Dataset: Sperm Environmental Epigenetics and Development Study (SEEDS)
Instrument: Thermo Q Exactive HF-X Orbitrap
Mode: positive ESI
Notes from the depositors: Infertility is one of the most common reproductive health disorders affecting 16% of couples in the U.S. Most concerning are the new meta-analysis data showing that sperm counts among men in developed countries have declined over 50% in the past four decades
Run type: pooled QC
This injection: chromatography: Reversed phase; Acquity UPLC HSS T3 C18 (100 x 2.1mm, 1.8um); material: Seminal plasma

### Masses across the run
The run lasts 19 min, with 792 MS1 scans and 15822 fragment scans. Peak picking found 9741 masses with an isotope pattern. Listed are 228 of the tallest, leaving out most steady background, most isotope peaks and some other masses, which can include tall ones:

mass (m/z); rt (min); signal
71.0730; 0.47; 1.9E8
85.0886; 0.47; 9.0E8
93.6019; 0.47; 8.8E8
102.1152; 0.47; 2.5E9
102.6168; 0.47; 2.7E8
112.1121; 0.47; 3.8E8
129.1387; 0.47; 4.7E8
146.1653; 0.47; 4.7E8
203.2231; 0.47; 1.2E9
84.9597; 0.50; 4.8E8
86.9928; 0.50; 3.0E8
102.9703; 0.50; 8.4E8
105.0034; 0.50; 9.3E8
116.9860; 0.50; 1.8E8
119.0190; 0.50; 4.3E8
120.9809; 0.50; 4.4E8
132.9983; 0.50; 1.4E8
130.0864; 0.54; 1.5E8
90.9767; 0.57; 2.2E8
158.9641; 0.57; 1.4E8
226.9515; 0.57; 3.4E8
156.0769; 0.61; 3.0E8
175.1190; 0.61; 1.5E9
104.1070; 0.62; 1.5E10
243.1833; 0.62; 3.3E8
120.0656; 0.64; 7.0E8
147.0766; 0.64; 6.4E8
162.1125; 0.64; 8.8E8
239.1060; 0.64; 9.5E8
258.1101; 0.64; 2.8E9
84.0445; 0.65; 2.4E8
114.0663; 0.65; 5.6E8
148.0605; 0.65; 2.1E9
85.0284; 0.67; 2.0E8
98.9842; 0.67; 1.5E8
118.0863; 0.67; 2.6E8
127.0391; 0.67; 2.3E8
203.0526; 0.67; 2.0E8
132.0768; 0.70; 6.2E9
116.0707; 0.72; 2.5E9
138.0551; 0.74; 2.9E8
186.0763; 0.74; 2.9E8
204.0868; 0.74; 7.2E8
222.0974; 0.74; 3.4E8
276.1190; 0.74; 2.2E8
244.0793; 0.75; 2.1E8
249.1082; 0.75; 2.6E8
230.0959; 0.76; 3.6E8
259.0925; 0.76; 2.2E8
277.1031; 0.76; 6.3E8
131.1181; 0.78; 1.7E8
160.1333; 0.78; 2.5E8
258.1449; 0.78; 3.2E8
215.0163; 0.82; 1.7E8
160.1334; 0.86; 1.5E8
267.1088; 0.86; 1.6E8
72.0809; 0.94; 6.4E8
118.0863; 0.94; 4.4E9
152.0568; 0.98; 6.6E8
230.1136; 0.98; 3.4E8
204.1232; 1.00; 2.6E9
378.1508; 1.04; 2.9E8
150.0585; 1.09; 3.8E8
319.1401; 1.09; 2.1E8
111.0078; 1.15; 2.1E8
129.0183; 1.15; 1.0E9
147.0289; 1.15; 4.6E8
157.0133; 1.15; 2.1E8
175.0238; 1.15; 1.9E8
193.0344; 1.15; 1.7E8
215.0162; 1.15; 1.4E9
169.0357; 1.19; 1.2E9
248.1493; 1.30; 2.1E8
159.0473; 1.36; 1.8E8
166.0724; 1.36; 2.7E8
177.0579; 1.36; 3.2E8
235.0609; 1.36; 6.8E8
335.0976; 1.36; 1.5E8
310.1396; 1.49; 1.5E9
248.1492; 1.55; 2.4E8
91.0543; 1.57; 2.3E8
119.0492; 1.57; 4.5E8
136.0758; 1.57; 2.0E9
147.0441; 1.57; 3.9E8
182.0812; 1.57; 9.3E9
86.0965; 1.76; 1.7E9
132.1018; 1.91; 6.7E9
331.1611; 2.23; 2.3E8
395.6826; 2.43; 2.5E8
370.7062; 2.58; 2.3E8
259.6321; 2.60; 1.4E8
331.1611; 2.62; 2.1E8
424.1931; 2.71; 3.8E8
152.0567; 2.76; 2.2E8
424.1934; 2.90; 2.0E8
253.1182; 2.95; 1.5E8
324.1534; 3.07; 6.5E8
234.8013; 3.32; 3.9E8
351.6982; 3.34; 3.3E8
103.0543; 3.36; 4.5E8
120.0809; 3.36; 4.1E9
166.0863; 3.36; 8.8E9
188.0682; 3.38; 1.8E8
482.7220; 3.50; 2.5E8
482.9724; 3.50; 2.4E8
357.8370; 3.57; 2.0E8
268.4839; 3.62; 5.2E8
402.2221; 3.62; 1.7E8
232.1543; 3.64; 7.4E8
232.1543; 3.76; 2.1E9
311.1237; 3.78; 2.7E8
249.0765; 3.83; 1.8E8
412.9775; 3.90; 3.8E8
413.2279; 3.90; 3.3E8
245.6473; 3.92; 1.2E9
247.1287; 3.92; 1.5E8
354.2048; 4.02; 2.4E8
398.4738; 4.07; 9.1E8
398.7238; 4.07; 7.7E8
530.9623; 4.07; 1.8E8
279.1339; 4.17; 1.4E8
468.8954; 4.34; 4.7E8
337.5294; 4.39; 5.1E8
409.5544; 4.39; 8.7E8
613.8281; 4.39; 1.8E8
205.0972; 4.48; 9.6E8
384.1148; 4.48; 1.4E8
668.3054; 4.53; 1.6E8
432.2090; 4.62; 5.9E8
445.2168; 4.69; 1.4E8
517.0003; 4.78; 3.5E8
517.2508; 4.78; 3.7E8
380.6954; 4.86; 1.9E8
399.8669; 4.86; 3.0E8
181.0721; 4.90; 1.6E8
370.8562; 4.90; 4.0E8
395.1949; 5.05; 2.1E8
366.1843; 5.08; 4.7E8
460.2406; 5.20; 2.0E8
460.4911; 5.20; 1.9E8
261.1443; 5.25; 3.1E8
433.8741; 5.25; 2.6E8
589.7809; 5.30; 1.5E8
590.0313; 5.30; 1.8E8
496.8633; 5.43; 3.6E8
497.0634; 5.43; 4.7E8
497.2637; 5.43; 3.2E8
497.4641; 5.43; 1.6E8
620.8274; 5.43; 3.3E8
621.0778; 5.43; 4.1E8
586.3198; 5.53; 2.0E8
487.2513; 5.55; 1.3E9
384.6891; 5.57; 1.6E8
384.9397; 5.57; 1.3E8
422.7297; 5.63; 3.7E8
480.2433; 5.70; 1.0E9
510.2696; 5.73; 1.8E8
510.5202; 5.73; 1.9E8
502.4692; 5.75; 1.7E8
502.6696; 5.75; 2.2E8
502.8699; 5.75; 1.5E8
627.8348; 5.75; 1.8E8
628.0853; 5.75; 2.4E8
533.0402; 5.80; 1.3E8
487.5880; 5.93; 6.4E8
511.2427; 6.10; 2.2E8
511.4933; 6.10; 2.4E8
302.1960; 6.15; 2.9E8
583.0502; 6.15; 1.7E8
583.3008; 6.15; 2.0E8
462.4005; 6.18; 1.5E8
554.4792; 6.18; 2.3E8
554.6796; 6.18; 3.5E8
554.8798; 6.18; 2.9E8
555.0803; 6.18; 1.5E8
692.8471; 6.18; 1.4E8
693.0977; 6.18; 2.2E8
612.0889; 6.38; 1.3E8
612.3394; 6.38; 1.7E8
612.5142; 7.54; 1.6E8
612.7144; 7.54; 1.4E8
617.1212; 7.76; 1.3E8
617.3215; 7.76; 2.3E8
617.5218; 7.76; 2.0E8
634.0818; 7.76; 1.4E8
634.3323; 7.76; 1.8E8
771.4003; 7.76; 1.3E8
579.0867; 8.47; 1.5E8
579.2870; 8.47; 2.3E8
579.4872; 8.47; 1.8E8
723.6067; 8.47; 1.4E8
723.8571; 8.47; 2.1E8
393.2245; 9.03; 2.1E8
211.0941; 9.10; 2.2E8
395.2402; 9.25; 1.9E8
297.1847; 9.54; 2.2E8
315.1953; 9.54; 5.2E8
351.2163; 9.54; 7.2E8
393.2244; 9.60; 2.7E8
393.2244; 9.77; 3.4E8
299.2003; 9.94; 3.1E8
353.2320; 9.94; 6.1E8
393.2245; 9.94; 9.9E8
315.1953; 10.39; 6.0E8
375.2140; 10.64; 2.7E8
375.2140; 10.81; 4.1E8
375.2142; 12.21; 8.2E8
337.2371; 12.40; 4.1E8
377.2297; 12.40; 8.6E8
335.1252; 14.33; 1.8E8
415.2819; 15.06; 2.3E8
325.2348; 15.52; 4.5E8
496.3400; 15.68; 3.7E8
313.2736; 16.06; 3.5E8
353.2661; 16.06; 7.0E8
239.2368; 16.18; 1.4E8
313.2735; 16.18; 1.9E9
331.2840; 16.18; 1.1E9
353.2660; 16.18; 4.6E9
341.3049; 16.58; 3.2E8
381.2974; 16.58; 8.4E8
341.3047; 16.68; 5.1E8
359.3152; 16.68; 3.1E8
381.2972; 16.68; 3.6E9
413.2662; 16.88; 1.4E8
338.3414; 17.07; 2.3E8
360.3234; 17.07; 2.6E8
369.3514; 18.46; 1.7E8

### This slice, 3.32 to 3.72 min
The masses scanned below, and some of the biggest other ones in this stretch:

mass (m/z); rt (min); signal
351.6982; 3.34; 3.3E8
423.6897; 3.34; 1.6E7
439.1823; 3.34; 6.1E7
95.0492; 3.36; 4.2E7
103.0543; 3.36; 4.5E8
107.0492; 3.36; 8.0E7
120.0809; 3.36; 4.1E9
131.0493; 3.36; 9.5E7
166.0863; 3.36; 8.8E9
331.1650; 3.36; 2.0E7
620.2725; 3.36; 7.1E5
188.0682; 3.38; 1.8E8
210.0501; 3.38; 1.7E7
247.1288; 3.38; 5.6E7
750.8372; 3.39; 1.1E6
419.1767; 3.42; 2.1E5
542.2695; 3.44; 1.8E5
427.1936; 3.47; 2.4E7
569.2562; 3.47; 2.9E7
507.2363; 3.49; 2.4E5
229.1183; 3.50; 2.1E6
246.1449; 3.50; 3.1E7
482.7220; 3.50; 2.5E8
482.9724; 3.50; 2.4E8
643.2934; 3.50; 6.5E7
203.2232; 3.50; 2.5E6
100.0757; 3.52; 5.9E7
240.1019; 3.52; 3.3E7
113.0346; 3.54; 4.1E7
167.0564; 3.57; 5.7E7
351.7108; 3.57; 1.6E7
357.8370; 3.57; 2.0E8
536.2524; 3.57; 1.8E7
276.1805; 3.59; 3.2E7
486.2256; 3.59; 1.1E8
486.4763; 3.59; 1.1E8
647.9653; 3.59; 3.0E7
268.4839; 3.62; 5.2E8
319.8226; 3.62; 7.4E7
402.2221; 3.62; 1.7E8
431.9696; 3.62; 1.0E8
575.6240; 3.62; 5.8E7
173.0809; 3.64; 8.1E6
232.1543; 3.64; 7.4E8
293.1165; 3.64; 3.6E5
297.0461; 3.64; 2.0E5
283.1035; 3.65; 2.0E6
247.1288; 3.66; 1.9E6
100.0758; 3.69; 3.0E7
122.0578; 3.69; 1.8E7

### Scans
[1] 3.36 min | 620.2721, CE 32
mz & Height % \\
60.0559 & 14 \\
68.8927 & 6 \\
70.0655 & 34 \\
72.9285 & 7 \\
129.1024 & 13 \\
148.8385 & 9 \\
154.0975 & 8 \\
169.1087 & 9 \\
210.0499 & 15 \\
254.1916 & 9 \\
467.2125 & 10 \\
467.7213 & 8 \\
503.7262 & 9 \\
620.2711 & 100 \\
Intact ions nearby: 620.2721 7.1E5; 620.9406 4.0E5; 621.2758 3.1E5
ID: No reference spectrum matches. Formula: undetermined. Low-mass fragments fit 169.1087 C7H13N4O+, 154.0975 C7H12N3O+, 129.1024 C6H13N2O+, 70.0655 C4H8N+. Often a marker: 70.0655 (proline immonium); isomers are possible.

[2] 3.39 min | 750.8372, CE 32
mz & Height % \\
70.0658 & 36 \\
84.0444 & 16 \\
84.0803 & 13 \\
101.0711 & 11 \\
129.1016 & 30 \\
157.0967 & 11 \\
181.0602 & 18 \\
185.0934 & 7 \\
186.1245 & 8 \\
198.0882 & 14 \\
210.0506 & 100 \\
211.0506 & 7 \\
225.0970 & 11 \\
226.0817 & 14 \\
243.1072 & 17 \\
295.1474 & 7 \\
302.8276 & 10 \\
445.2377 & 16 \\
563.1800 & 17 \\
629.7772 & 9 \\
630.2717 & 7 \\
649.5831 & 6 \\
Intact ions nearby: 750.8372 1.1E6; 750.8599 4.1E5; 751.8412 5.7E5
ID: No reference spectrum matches. Formula: undetermined. Low-mass fragments fit 101.0711 C4H9N2O+, 84.0803 C5H10N+, 84.0444 C4H6NO+, 70.0658 C4H8N+. Often a marker: 84.0444 (glutamate or glutamine fragment), 70.0658 (proline immonium); isomers are possible.

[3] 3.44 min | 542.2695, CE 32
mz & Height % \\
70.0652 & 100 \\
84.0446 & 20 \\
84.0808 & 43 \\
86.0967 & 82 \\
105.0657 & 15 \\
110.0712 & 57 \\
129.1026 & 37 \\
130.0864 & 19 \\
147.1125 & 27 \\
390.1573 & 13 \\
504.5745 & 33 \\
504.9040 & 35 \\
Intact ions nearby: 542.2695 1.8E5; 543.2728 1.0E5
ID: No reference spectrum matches. Formula: undetermined. Low-mass fragments fit 147.1125 C6H15N2O2+, 130.0864 C6H12NO2+, 129.1026 C6H13N2O+, 110.0712 C5H8N3+, 105.0657 C3H9N2O2+, 86.0967 C5H12N+, 84.0808 C5H10N+, 84.0446 C4H6NO+, 70.0652 C4H8N+. Often a marker: 110.0712 (histidine immonium), 86.0967 (leucine or isoleucine immonium), 84.0808 (lysine or pipecolate immonium); isomers are possible.

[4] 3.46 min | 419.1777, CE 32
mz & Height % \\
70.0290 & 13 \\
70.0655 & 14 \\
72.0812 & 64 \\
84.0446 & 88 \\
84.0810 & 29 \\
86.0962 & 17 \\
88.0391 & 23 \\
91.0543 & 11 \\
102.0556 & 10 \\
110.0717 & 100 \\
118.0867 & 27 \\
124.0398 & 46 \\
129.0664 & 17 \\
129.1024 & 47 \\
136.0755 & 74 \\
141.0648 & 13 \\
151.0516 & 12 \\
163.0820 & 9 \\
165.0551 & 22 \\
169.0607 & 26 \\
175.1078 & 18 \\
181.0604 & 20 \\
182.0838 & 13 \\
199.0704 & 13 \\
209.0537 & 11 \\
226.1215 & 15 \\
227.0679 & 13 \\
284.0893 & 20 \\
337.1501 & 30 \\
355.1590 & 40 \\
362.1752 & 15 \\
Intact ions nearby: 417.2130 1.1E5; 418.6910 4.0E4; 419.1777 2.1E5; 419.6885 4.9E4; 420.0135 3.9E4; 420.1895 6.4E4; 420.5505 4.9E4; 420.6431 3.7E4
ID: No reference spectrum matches. Tentative formulas, best first: C16H27N4O9+ 0.20. Low-mass fragments fit 169.0607 C7H9N2O3+, 136.0755 C8H10NO+, 129.1024 C6H13N2O+, 129.0664 C5H9N2O2+, 124.0398 C6H6NO2+, 118.0867 C5H12NO2+, 110.0717 C5H8N3+, 102.0556 C4H8NO2+, 91.0543 C7H7+, 88.0391 C3H6NO2+, 86.0962 C5H12N+, 84.0810 C5H10N+, 84.0446 C4H6NO+, 72.0812 C4H10N+, 70.0655 C4H8N+, 70.0290 C3H4NO+. Often a marker: 136.0755 (tyrosine immonium), 110.0717 (histidine immonium), 86.0962 (leucine or isoleucine immonium); isomers are possible.

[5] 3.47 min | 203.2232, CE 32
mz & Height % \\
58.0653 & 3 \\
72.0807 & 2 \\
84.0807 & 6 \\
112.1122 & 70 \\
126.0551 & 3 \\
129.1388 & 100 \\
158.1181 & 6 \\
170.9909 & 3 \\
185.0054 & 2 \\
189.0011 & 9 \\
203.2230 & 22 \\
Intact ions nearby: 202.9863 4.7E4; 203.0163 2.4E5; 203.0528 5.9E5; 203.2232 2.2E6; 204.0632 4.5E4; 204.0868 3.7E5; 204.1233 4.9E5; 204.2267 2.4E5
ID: Neutral formula C10H26N4 ([M+H]+); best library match Spermine, SMILES NCCCNCCCCNCCCN.
Assigned peaks: 203.2230 precursor; 129.1388 C7H17N2+ (C3H10N2 lost); 84.0807 C5H10N+; 72.0807 C4H10N+; 58.0653 C3H8N+

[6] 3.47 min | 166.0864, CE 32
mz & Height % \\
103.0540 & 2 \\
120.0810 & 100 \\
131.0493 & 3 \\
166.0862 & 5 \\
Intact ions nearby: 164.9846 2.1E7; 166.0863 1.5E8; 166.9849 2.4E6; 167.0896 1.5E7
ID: [M+H]+ of Phenylalanine (C9H11NO2); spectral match. NC(Cc1ccccc1)C(=O)O Stereochemistry is not determined.
Assigned peaks: 166.0862 precursor; 131.0493 C9H7O+ (H2O + NH3 lost); 120.0810 C8H10N+ (CH2O2 lost); 103.0540 C8H7+ (CH5NO2 lost)

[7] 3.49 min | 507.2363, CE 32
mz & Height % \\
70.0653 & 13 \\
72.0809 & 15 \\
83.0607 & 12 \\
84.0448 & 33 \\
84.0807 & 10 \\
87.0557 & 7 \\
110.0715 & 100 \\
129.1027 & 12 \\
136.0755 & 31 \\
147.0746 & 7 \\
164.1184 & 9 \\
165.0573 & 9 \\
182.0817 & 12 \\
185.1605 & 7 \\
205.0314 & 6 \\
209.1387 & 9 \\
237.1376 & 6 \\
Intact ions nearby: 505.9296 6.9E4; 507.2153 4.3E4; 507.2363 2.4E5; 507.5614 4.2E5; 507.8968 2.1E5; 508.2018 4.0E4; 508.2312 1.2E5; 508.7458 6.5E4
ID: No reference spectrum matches. Formula: undetermined. Low-mass fragments fit 164.1184 C9H14N3+, 136.0755 C8H10NO+, 129.1027 C6H13N2O+, 110.0715 C5H8N3+, 87.0557 C3H7N2O+, 84.0807 C5H10N+, 84.0448 C4H6NO+, 83.0607 C4H7N2+, 72.0809 C4H10N+, 70.0653 C4H8N+. Often a marker: 136.0755 (tyrosine immonium), 110.0715 (histidine immonium), 84.0448 (glutamate or glutamine fragment); isomers are possible. The spectrum may be mixed.

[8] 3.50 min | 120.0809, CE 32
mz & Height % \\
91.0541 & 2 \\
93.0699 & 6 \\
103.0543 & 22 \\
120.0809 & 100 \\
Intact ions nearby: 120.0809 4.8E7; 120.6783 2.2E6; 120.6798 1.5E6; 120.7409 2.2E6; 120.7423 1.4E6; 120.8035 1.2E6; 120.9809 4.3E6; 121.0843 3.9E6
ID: Elutes with scan 6, whose fragments include this mass, so it may be a piece formed before the scan. Going by this scan only: Ion formula C8H10N+; adduct and structure open. Possibly formed in the source. (p = 1.00).
Assigned peaks: 120.0809 precursor; 103.0543 C8H7+ (NH3 lost); 93.0699 C7H9+ (HCN lost); 91.0541 C7H7+ (CH3N lost)

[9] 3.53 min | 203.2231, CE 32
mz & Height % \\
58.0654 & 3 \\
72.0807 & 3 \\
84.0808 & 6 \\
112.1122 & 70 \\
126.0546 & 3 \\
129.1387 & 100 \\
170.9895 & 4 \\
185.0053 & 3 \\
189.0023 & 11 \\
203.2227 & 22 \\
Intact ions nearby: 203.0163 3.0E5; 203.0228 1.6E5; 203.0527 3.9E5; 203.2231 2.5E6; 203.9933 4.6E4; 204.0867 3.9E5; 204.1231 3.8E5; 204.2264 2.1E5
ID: [M+H]+ of Spermine (C10H26N4); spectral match. NCCCNCCCCNCCCN Stereochemistry is not determined.
Assigned peaks: 203.2227 precursor; 129.1387 C7H17N2+ (C3H10N2 lost); 84.0808 C5H10N+; 72.0807 C4H10N+; 58.0654 C3H8N+

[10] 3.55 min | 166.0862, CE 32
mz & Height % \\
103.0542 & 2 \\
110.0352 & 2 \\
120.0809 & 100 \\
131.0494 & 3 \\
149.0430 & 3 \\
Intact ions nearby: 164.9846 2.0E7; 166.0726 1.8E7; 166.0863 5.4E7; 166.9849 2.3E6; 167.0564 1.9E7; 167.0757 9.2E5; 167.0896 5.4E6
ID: Ion formula C9H12NO2+; adduct and structure open. (p = 1.00). Likely class: Carboxylic acids and derivatives. Possibly formed in the source.
Assigned peaks: 120.0809 C8H10N+ (CH2O2 lost)

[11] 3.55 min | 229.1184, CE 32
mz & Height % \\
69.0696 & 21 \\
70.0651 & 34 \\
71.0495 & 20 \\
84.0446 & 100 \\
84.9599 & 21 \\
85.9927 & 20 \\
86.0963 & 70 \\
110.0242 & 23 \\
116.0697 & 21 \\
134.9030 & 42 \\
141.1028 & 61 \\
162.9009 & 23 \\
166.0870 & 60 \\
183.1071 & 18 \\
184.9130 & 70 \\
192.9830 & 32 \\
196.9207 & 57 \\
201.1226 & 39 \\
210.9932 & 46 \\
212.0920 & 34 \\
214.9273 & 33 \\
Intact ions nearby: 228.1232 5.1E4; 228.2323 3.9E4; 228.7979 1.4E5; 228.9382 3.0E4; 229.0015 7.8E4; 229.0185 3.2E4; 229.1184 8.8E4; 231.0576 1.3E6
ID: Ion formula C10H17N2O4+; adduct and structure open. (p = 0.99).
Assigned peaks: 212.0920 C10H14NO4+ (NH3 lost); 201.1226 C9H17N2O3+ (CO lost); 166.0870 C9H12NO2+ (CH5NO2 lost); 141.1028 C7H13N2O+ (C3H4O3 lost); 110.0242 C5H4NO2+; 86.0963 C5H12N+; 84.0446 C4H6NO+; 71.0495 C4H7O+; 70.0651 C4H8N+; 69.0696 C5H9+

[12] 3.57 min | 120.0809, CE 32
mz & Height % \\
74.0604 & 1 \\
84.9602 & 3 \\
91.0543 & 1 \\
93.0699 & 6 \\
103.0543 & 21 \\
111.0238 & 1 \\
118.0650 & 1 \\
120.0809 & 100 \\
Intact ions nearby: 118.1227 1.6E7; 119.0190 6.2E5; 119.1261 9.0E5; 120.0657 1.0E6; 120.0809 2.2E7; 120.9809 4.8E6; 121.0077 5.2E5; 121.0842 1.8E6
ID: Comes out with scan 6, whose fragments include this mass, so it may be a piece broken off in the ion source. Without that clue: Ion formula C8H10N+; adduct and structure open. Possibly formed in the source. (p = 1.00).
Assigned peaks: 120.0809 precursor; 103.0543 C8H7+ (NH3 lost); 93.0699 C7H9+ (HCN lost); 91.0543 C7H7+ (CH3N lost)

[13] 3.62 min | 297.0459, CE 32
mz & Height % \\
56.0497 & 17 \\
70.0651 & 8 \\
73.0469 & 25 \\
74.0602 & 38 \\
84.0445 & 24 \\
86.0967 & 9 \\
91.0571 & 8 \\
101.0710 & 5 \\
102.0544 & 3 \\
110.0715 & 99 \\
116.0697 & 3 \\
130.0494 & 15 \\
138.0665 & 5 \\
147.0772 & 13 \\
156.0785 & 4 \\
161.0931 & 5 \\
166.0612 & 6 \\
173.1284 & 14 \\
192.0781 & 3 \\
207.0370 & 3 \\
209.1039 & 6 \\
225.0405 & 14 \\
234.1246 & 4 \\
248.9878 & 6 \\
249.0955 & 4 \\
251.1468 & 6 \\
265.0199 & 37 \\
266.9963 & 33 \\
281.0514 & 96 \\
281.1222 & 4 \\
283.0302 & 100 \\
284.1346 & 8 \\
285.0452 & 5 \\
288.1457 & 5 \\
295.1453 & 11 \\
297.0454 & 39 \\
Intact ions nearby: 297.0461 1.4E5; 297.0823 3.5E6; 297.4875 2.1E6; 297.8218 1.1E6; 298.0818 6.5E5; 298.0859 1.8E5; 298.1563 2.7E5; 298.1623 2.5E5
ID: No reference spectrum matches. Formula: undetermined. Mass differences fit CH4O to 265.0199. Low-mass fragments fit 130.0494 C5H8NO3+, 86.0967 C5H12N+, 84.0445 C4H6NO+, 74.0602 C3H8NO+, 70.0651 C4H8N+, 56.0497 C3H6N+. Often a marker: 84.0445 (glutamate or glutamine fragment); isomers are possible. The spectrum may be mixed.

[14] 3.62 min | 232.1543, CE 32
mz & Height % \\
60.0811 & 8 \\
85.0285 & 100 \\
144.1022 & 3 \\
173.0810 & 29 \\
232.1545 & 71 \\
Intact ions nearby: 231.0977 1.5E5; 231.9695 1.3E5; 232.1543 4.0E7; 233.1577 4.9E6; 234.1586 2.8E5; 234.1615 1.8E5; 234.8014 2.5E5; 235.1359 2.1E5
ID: Ion formula C11H22NO4+; adduct and structure open. (p = 1.00).
Assigned peaks: 232.1545 precursor; 173.0810 C8H13O4+ (C3H9N lost); 85.0285 C4H5O2+; 60.0811 C3H10N+

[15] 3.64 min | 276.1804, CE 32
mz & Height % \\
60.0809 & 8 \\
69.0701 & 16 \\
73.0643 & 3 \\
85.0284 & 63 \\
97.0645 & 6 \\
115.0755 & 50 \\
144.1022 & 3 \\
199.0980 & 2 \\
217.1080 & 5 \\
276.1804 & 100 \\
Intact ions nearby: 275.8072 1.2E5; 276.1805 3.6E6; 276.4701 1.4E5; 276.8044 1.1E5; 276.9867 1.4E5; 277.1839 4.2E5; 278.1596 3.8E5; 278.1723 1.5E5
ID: Level 3: CAR 6:0;O | C13H25NO5 | [M+H]+. The places of the oxygens and of any double bond are not determined.
Assigned peaks: 276.1804 precursor; 217.1080 C10H17O5+ (C3H9N lost); 144.1022 C7H14NO2+; 115.0755 C6H11O2+; 97.0645 C6H9O+; 85.0284 C4H5O2+; 73.0643 C4H9O+; 69.0701 C5H9+; 60.0809 C3H10N+

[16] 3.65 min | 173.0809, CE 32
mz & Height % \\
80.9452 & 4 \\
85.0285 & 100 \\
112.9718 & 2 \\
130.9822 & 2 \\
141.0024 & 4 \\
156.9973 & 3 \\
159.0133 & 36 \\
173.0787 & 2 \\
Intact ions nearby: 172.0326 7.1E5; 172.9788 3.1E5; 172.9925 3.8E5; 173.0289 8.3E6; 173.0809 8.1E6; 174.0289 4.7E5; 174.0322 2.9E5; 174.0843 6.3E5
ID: Comes out with scan 14, which has this ion among its fragments, so it may be a piece formed before the scan. Going by this scan only: Ion formula C8H13O4+; adduct and structure open. Possibly formed in the source. (p = 0.94).
Assigned peaks: 85.0285 C4H5O2+ (C4H8O2 lost)

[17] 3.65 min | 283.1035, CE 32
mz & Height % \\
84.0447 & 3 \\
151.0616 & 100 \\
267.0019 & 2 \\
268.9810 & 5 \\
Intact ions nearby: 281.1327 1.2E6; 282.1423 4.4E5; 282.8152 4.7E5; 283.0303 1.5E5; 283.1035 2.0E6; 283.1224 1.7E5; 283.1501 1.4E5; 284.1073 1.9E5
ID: Likely formula C11H14N4O5 ([M+H]+, ion C11H15N4O5+). (p = 0.72).
Assigned peaks: 151.0616 C6H7N4O+

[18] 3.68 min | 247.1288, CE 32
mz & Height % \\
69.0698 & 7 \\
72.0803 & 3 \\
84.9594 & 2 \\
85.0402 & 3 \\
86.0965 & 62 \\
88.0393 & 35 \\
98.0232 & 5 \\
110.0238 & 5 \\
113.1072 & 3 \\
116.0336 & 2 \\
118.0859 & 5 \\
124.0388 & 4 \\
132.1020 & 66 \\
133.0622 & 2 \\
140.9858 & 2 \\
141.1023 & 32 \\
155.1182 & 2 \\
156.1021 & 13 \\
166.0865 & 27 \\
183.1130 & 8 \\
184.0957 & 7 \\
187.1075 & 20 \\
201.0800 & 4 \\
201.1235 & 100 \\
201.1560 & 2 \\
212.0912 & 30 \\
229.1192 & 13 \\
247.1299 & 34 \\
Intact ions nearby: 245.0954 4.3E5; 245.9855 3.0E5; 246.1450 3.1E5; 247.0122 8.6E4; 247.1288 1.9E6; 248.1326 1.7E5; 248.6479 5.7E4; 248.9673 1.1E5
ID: Tentative: aspartylleucine (C10H18N2O5, [M+H]+), CC(C)CC(NC(=O)C(N)CC(=O)O)C(=O)O, or a close isomer.
Assigned peaks: 247.1299 precursor; 229.1192 C10H17N2O4+ (H2O lost); 212.0912 C10H14NO4+ (H2O + NH3 lost); 201.1235 C9H17N2O3+ (CH2O2 lost); 187.1075 C8H15N2O3+ (C2H4O2 lost); 183.1130 C9H15N2O2+ (CH2O2 + H2O lost); 166.0865 C9H12NO2+; 156.1021 C8H14NO2+ (C2H5NO3 lost); 155.1182 C8H15N2O+ (C2H4O4 lost); 141.1023 C7H13N2O+; 132.1020 C6H14NO2+; 124.0388 C6H6NO2+; 113.1072 C6H13N2+; 110.0238 C5H4NO2+; 98.0232 C4H4NO2+; 88.0393 C3H6NO2+; 86.0965 C5H12N+; 85.0402 C3H5N2O+; 72.0803 C4H10N+; 69.0698 C5H9+

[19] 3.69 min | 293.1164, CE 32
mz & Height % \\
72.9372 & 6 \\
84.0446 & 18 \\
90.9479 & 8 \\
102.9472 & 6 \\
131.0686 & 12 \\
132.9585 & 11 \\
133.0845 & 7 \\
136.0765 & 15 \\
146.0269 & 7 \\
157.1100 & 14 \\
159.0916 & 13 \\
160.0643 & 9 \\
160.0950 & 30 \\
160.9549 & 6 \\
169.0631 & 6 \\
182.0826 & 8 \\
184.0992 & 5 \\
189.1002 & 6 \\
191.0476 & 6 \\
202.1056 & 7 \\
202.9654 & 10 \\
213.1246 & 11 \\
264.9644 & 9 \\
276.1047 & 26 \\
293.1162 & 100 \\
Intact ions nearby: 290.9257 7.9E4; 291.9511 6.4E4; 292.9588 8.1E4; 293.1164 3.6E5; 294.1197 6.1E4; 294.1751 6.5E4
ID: Ion formula C11H21N2O5S+; adduct and structure open. This ion alone may not settle the call.

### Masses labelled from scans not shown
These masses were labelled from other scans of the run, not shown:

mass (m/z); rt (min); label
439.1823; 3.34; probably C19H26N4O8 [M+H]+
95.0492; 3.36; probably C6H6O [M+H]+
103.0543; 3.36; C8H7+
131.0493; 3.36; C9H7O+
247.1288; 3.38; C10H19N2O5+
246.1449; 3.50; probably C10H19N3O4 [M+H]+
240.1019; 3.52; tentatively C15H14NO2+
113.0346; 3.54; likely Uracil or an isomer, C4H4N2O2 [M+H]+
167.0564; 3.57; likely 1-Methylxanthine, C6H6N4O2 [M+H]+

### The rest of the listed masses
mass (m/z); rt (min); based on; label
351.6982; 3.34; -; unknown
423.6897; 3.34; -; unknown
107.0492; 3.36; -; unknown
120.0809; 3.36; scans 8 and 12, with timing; C8H10N+, probably an in-source fragment of the molecule that gives 166.0863 (putatively Phenylalanine)
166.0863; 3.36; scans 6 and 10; putatively Phenylalanine, C9H11NO2 [M+H]+
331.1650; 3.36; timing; probably [2M+H]+ of the molecule that gives 166.0863 (putatively Phenylalanine)
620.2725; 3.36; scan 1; unknown
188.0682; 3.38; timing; probably [M+Na]+ of the molecule that gives 166.0863 (putatively Phenylalanine)
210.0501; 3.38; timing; probably [M+2Na-H]+ of the molecule that gives 166.0863 (putatively Phenylalanine)
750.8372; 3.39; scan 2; unknown
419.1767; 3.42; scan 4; unknown
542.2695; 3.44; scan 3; unknown
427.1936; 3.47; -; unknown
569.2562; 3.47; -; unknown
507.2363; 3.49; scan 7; unknown
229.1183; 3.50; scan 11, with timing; probably [M+H-NH3]+ of the molecule that gives 246.1449 (C10H19N3O4)
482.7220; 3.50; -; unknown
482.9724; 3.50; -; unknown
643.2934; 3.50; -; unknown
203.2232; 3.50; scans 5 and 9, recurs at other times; putatively Spermine, C10H26N4 [M+H]+ (perhaps background, or a peak's tail)
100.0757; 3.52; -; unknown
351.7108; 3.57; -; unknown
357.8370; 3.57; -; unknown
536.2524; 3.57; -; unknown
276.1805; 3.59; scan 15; CAR 6:0;O, C13H25NO5 [M+H]+
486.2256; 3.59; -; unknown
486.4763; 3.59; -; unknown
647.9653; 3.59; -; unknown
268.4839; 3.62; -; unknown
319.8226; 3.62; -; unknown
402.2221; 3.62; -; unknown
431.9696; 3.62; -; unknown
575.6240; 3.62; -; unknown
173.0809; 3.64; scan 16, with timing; C8H13O4+, probably an in-source fragment of the molecule that gives 232.1543 (C11H22NO4+)
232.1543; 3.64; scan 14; C11H22NO4+
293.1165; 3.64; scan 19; probably C11H21N2O5S+
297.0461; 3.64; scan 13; unknown
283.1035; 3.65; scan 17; probably C11H14N4O5 [M+H]+
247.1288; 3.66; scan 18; tentatively aspartylleucine or an isomer, C10H18N2O5 [M+H]+
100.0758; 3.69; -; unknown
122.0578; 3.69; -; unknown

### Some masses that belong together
- At 3.36 min, 5 masses probably come from one molecule, putatively Phenylalanine (C9H11NO2): 166.0863 [M+H]+, 188.0682 [M+Na]+, 210.0501 [M+2Na-H]+, 331.1650 [2M+H]+ and 120.0809 fragment.
- At 3.50 min, 2 masses probably come from one molecule, C10H19N3O4: 246.1449 [M+H]+ and 229.1183 [M+H-NH3]+.